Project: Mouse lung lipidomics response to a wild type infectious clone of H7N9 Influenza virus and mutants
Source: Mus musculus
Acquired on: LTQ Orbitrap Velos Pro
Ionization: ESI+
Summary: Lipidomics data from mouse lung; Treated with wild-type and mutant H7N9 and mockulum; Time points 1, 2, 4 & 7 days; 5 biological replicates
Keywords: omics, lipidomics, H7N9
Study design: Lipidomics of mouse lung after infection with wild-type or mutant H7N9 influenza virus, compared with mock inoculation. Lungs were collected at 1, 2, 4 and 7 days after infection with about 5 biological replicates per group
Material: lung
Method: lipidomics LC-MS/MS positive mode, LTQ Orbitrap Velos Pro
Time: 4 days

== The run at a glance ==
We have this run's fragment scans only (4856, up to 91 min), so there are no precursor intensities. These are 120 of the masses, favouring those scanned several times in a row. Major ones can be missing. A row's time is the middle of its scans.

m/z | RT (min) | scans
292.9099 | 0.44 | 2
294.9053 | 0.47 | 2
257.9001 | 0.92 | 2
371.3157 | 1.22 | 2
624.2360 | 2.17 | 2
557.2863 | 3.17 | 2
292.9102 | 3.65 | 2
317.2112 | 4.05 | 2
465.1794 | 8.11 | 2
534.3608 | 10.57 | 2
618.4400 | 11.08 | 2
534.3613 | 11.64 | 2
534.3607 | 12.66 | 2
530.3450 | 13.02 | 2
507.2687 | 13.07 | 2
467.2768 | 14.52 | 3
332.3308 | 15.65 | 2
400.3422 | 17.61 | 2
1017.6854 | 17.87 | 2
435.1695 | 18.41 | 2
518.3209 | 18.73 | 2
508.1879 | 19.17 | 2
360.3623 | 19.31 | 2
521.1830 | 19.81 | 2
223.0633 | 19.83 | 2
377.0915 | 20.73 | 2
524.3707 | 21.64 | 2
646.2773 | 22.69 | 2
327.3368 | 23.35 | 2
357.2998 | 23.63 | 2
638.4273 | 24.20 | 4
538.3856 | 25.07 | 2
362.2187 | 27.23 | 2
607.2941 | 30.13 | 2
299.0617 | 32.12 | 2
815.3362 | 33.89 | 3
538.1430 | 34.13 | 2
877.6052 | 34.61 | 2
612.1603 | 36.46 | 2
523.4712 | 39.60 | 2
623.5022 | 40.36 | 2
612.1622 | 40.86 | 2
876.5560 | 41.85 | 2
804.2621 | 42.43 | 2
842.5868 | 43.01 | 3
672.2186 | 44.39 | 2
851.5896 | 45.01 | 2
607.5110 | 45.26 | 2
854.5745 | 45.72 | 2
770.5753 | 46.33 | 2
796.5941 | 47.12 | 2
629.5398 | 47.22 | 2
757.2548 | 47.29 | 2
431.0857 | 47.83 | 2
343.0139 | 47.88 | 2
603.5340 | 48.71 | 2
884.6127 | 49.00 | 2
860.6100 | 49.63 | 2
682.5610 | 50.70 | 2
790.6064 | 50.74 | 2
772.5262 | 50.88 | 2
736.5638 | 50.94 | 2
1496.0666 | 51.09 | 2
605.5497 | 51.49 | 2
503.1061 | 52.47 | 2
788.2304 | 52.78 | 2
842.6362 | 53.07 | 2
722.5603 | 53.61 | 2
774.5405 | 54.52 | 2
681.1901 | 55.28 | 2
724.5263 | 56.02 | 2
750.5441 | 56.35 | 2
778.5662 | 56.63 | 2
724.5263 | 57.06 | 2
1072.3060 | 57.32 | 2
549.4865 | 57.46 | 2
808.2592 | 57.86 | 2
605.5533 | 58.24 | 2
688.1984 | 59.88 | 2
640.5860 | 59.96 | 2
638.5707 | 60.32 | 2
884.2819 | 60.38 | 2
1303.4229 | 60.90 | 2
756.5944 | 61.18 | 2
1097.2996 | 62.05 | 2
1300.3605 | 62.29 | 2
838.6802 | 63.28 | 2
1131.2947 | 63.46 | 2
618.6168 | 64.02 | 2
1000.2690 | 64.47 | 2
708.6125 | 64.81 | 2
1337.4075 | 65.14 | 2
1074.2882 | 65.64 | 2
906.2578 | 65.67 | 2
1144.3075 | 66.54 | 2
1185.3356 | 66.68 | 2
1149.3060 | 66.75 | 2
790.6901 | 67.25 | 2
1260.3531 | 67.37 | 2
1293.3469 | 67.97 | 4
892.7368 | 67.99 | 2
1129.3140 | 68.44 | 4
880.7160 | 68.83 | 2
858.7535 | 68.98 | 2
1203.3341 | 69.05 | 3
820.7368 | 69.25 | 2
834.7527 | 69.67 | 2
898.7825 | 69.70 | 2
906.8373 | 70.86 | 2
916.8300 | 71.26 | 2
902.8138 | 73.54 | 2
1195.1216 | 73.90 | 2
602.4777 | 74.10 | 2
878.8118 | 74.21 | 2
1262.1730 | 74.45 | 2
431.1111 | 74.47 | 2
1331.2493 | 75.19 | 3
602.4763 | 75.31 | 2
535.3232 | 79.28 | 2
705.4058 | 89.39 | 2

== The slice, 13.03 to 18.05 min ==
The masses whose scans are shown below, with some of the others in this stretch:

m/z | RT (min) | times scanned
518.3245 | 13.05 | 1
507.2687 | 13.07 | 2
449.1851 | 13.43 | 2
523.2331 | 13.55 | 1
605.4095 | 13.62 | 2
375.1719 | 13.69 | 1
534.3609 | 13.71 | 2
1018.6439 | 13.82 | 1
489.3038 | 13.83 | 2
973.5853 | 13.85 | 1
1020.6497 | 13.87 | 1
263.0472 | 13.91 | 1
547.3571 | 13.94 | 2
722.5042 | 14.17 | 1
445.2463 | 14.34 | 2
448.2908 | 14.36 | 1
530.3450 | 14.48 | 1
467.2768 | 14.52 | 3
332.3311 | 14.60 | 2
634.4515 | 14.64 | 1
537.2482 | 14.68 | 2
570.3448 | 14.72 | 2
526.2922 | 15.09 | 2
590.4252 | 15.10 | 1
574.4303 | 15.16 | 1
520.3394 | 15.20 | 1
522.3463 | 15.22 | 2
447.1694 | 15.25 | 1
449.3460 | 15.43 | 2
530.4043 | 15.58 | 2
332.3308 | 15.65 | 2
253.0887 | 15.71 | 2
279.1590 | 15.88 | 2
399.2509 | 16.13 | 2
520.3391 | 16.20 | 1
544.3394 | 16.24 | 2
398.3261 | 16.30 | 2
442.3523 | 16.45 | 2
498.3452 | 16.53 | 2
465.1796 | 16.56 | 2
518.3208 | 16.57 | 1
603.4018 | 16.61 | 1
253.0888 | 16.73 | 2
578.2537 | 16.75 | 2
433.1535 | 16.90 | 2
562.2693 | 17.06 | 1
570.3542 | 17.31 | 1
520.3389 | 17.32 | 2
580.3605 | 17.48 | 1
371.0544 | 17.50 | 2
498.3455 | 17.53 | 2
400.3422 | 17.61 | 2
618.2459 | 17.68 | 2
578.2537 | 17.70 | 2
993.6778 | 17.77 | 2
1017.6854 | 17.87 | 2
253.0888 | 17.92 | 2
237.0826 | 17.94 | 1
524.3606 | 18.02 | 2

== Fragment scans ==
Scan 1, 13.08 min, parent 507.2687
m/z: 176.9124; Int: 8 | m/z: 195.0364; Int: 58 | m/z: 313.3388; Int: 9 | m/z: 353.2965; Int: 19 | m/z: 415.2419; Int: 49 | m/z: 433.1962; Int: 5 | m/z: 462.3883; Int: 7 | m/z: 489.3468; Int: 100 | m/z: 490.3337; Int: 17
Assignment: The ion is C22H45NaO9P+. A better scan would help confirm this.

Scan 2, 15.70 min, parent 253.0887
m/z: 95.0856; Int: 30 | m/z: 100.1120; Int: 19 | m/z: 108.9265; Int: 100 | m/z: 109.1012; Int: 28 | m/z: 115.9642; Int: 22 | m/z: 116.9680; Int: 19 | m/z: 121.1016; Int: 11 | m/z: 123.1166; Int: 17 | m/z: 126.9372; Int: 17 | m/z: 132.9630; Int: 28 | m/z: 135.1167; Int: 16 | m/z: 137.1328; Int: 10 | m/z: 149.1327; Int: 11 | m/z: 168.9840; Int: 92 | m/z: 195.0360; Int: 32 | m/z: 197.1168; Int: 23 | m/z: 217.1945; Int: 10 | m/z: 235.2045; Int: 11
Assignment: By mass alone: 149.1327 C11H17+, 135.1167 C10H15+, 123.1166 C9H15+, 121.1016 C9H13+, 109.1012 C8H13+, 95.0856 C7H11+. No formula scored well. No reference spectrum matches.

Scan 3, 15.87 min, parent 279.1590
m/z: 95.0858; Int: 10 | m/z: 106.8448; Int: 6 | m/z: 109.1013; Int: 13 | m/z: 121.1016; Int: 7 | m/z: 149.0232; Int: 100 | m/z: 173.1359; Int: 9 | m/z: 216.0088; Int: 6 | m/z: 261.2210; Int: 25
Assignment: Ion C16H23O4+, likely [M+H]+ of C16H22O4; structure open. Confidence 0.95. Likely class: Benzene and substituted derivatives.
Peaks: 149.0232: C8H5O3+ | 121.1016: C9H13+ | 109.1013: C8H13+ | 95.0858: C7H11+

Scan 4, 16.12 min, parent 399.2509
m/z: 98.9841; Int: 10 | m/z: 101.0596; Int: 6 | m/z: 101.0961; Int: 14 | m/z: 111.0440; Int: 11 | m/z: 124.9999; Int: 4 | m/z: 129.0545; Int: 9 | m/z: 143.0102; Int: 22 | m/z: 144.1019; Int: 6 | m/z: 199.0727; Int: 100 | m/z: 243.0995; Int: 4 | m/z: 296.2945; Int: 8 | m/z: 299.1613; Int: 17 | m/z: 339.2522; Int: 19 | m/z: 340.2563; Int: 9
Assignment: [M+H]+ of C18H39O7P; probably Tri(butoxyethyl)phosphate, CCCCOCCOP(=O)(OCCOCCCC)OCCOCCCC or a near isomer. Confidence 0.88. Likely class: Organic phosphoric acids and derivatives.
Possible structures for C18H39O7P [M+H]+ (probability): Tri(butoxyethyl)phosphate, CCCCOCCOP(=O)(OCCOCCCC)OCCOCCCC, p=0.44 | none of these, p=0.56
Peaks: 299.1613: C12H28O6P+ | 243.0995: C8H20O6P+ | 199.0727: C6H16O5P+ | 143.0102: C2H8O5P+ | 129.0545: C6H9O3+ | 124.9999: C2H6O4P+ | 111.0440: C6H7O2+ | 101.0961: C6H13O+ | 101.0596: C5H9O2+ | 98.9841: H4O4P+

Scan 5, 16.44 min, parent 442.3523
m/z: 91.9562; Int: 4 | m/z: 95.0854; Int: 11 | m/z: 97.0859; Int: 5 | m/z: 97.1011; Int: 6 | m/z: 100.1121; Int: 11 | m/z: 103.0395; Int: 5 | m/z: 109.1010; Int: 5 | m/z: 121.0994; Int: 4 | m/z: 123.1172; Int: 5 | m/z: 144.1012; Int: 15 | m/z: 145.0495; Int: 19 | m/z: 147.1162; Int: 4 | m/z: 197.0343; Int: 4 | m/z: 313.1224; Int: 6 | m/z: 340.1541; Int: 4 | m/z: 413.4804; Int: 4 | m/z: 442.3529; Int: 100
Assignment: Best ion formula, uncertain: C25H48NO5+. Confidence 0.76.
Peaks: 442.3529: C25H48NO5+ precursor | 147.1162: C11H15+ | 145.0495: C6H9O4+ | 144.1012: C7H14NO2+ | 123.1172: C9H15+ | 109.1010: C8H13+ | 103.0395: C4H7O3+ | 100.1121: C6H14N+ | 97.1011: C7H13+ | 95.0854: C7H11+

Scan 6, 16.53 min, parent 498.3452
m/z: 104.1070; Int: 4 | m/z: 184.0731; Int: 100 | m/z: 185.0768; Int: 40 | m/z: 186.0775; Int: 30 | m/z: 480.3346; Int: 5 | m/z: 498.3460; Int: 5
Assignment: Best ion formula, uncertain: C24H51NO7P+. What was isolated is the M+2 isotope of that ion. Confidence 0.85.

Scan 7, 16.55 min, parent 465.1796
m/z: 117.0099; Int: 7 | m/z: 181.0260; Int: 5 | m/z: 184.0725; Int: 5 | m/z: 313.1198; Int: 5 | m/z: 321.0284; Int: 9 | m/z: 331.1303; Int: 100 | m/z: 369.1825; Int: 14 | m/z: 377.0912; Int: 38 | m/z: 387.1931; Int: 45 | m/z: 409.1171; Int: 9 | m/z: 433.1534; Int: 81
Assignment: Neutral losses: CH4O to 433.1534. Formula candidates: C20H35O8P2+, score 0.60. Top candidate: [M+H]+ of C20H34O8P2. Assuming C20H35O8P2+: fragment formulas: 433.1534 C19H31O7P2+, 409.1171 C16H27O8P2+, 377.0912 C15H23O7P2+, 369.1825 C19H30O5P+, 321.0284 C11H15O7P2+, 313.1198 C15H22O5P+, 181.0260 C5H10O5P+. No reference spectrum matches.

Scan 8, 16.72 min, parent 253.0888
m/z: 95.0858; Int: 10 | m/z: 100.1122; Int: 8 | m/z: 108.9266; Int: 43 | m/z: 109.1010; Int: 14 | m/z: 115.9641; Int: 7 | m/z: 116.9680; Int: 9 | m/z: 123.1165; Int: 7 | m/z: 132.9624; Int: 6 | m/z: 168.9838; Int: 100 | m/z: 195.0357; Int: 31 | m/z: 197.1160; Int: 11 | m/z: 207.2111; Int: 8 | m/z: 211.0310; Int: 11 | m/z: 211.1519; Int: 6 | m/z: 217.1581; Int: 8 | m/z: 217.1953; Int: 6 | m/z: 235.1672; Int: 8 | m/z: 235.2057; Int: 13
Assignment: By mass alone: 123.1165 C9H15+, 109.1010 C8H13+, 95.0858 C7H11+. No formula scored well. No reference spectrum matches.

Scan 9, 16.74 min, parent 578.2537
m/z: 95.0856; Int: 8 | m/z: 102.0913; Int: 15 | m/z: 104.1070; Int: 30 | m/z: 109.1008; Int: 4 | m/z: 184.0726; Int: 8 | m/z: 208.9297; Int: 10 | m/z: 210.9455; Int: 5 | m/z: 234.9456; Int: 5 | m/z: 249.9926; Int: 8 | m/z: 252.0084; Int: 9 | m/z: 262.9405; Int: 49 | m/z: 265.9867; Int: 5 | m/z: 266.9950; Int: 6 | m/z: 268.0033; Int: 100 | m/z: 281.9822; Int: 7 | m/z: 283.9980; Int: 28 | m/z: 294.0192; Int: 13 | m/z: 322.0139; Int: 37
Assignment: By mass alone: 104.1070 C5H14NO+, 102.0913 C5H12NO+, 95.0856 C7H11+. No formula scored well. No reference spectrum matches.

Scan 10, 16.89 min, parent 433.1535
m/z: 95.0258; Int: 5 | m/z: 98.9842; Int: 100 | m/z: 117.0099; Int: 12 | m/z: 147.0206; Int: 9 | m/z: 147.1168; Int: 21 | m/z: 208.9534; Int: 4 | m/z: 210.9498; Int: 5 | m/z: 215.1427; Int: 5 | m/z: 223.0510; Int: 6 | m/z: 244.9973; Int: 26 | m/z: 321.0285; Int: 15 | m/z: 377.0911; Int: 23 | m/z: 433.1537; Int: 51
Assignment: Neutral losses: C4H8 to 377.0911. By mass alone: 147.1168 C11H15+. Formula candidates: C24H27NaO4P+, score 0.09. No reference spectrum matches.

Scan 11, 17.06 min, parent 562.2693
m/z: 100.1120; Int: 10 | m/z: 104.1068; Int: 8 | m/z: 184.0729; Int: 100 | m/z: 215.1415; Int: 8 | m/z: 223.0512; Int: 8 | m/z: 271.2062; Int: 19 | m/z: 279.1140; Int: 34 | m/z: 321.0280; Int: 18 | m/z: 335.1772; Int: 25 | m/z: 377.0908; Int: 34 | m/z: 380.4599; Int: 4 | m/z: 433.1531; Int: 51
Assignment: By mass alone: 104.1068 C5H14NO+, 100.1120 C6H14N+. No formula scored well. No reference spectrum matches.

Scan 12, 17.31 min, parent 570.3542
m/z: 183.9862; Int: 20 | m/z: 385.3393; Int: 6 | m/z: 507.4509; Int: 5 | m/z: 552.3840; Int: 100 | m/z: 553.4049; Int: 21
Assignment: The ion is C30H53NO7P+. A better scan would help confirm this. Much of the strong signal is not assigned to this ion.

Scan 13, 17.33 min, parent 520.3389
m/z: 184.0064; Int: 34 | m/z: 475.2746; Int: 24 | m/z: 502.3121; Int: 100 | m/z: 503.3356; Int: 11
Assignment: Best ion formula, uncertain: C26H51NO7P+. Much of the strong signal is not assigned to this ion.

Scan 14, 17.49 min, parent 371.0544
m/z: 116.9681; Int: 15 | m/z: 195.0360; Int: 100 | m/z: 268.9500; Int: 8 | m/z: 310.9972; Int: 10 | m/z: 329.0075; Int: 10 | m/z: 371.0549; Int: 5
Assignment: Reads as metal adduct ion. Confidence 0.78.

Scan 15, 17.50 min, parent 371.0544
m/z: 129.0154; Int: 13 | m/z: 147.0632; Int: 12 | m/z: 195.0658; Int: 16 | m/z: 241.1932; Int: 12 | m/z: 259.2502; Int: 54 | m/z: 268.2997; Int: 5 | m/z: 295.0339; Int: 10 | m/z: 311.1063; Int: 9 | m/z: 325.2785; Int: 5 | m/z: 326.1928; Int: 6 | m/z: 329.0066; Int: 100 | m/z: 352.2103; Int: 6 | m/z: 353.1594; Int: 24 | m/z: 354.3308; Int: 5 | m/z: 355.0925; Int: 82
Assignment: Reads as metal adduct ion. A better scan would help confirm this. Confidence 0.76.

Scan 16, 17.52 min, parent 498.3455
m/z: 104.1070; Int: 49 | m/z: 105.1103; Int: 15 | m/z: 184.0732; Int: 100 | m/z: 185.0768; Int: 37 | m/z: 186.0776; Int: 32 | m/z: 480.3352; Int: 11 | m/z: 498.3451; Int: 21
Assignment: Best ion formula, uncertain: C24H51NO7P+. What was isolated is the M+2 isotope of that ion. Confidence 0.67.

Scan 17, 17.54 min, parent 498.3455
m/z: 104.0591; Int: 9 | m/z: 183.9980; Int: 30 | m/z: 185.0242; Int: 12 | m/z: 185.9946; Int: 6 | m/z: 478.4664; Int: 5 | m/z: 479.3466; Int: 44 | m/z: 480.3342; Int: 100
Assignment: Best ion formula, uncertain: C24H51NO7P+. What was isolated is the M+2 isotope of that ion.

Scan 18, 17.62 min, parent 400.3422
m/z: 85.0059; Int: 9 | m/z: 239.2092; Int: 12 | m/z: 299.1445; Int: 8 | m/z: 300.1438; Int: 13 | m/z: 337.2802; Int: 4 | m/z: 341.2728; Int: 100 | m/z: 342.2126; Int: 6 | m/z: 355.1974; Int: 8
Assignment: Best ion formula, uncertain: C23H46NO4+. A better scan would help confirm this. Much of the strong signal is not assigned to this ion.

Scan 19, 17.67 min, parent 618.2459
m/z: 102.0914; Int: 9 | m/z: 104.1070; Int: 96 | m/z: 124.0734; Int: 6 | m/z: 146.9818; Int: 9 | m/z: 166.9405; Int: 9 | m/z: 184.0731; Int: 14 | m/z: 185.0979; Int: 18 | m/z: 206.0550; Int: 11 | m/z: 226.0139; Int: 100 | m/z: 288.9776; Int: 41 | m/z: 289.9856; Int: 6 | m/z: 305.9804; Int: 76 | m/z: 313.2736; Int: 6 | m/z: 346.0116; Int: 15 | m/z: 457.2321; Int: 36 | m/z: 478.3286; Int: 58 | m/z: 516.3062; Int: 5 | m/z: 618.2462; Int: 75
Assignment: By mass alone: 104.1070 C5H14NO+, 102.0914 C5H12NO+. Formula candidates: C26H46NNaO10PS+, score 0.17. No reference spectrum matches.

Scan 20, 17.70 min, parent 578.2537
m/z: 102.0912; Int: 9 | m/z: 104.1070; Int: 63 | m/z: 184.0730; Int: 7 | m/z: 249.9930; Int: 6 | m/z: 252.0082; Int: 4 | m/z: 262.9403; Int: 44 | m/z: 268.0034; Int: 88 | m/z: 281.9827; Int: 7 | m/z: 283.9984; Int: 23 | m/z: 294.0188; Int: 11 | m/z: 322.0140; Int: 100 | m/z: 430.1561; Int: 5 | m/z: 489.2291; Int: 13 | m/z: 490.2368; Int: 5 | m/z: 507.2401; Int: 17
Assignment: By mass alone: 104.1070 C5H14NO+, 102.0912 C5H12NO+. No formula scored well. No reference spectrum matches.

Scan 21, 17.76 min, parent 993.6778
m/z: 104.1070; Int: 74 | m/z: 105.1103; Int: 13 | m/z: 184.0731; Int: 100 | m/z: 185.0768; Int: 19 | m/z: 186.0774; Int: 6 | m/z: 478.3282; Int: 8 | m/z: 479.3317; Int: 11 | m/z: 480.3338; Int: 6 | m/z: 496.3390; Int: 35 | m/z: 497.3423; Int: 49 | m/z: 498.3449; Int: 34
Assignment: Best ion formula, uncertain: C48H101N2O14P2+. What was isolated is the M+2 isotope of that ion. Confidence 0.76.

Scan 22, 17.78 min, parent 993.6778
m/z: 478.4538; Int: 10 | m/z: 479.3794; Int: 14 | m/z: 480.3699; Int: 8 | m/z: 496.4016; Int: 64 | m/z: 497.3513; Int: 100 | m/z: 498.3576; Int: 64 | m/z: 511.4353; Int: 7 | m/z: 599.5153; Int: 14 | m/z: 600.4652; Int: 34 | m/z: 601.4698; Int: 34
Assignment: Best ion formula, uncertain: C48H101N2O14P2+. What was isolated is the M+2 isotope of that ion. Confidence 0.56.

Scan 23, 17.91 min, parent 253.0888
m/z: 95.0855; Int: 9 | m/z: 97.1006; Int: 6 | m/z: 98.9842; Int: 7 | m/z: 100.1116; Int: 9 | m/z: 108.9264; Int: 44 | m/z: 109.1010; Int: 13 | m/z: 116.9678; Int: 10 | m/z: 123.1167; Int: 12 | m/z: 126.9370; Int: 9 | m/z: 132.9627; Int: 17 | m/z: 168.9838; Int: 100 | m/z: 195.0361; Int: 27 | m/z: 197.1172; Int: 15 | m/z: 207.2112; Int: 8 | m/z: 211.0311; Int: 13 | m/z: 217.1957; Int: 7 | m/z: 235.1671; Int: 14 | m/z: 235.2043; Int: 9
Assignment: By mass alone: 123.1167 C9H15+, 109.1010 C8H13+, 97.1006 C7H13+, 95.0855 C7H11+. No formula scored well. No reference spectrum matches.

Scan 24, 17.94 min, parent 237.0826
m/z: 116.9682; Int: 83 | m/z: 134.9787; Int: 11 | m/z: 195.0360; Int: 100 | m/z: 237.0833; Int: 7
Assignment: Reads as inorganic or metal-containing ion. Confidence 0.93.

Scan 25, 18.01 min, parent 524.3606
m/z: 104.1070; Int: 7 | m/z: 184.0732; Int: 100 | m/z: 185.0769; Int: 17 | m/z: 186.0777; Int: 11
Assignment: Best ion formula, uncertain: C26H53NO7P+. What was isolated is the M+2 isotope of that ion. Confidence 0.70.

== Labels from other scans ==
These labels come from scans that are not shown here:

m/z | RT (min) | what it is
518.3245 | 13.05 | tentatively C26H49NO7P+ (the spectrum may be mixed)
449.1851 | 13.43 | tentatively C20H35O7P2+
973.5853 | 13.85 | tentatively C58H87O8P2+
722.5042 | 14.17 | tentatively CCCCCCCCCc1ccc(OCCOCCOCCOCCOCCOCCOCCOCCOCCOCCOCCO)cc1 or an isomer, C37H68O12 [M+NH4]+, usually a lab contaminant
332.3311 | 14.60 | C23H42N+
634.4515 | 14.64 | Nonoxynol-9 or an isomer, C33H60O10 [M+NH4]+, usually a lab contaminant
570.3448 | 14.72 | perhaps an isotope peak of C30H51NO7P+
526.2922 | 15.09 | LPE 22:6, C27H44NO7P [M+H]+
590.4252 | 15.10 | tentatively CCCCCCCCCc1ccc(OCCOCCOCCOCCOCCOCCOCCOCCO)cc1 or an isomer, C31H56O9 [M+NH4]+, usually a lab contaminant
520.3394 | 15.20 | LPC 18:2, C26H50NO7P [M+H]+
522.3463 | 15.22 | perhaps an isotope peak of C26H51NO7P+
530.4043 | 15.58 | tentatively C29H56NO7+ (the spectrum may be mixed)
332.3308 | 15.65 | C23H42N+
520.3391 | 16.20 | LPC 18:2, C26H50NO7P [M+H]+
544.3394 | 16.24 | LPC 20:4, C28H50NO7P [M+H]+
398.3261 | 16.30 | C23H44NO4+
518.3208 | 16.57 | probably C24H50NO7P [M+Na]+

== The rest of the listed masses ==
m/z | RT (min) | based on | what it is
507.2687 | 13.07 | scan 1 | probably C22H45NaO9P+
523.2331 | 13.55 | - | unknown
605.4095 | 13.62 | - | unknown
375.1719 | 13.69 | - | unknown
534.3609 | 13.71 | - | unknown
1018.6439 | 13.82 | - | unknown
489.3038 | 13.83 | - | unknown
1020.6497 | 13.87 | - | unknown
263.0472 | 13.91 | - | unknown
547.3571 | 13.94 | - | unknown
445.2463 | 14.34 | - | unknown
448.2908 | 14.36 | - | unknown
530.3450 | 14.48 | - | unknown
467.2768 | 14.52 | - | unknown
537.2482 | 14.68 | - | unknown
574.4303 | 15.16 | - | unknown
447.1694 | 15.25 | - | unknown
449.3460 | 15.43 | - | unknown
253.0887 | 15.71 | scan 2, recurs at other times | unknown (perhaps background, or a peak's tail)
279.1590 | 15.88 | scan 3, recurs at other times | probably C16H22O4 [M+H]+ (perhaps background, or a peak's tail)
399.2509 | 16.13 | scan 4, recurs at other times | likely Tri(butoxyethyl)phosphate or an isomer, C18H39O7P [M+H]+, usually a lab contaminant (perhaps background, or a peak's tail)
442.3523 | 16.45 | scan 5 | tentatively C25H48NO5+
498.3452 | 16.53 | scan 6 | perhaps an isotope peak of C24H51NO7P+
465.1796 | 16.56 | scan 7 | unknown
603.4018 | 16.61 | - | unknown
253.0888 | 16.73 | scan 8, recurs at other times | unknown (perhaps background, or a peak's tail)
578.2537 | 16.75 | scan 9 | unknown
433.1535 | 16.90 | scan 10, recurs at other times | unknown (perhaps background, or a peak's tail)
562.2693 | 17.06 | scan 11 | unknown
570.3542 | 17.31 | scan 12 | probably C30H53NO7P+ (the spectrum may be mixed)
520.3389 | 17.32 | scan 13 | tentatively C26H51NO7P+ (the spectrum may be mixed)
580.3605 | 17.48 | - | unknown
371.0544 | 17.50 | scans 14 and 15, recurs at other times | probably a metal adduct ion (perhaps background, or a peak's tail)
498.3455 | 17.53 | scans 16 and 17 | perhaps an isotope peak of C24H51NO7P+
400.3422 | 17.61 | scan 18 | tentatively C23H46NO4+ (the spectrum may be mixed)
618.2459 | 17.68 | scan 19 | unknown
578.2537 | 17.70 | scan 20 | unknown
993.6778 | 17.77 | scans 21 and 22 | perhaps an isotope peak of C48H101N2O14P2+
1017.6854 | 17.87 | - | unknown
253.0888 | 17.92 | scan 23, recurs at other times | unknown (perhaps background, or a peak's tail)
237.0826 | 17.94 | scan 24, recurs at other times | probably an inorganic or metal-containing ion (perhaps background, or a peak's tail)
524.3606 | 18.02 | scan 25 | perhaps an isotope peak of C26H53NO7P+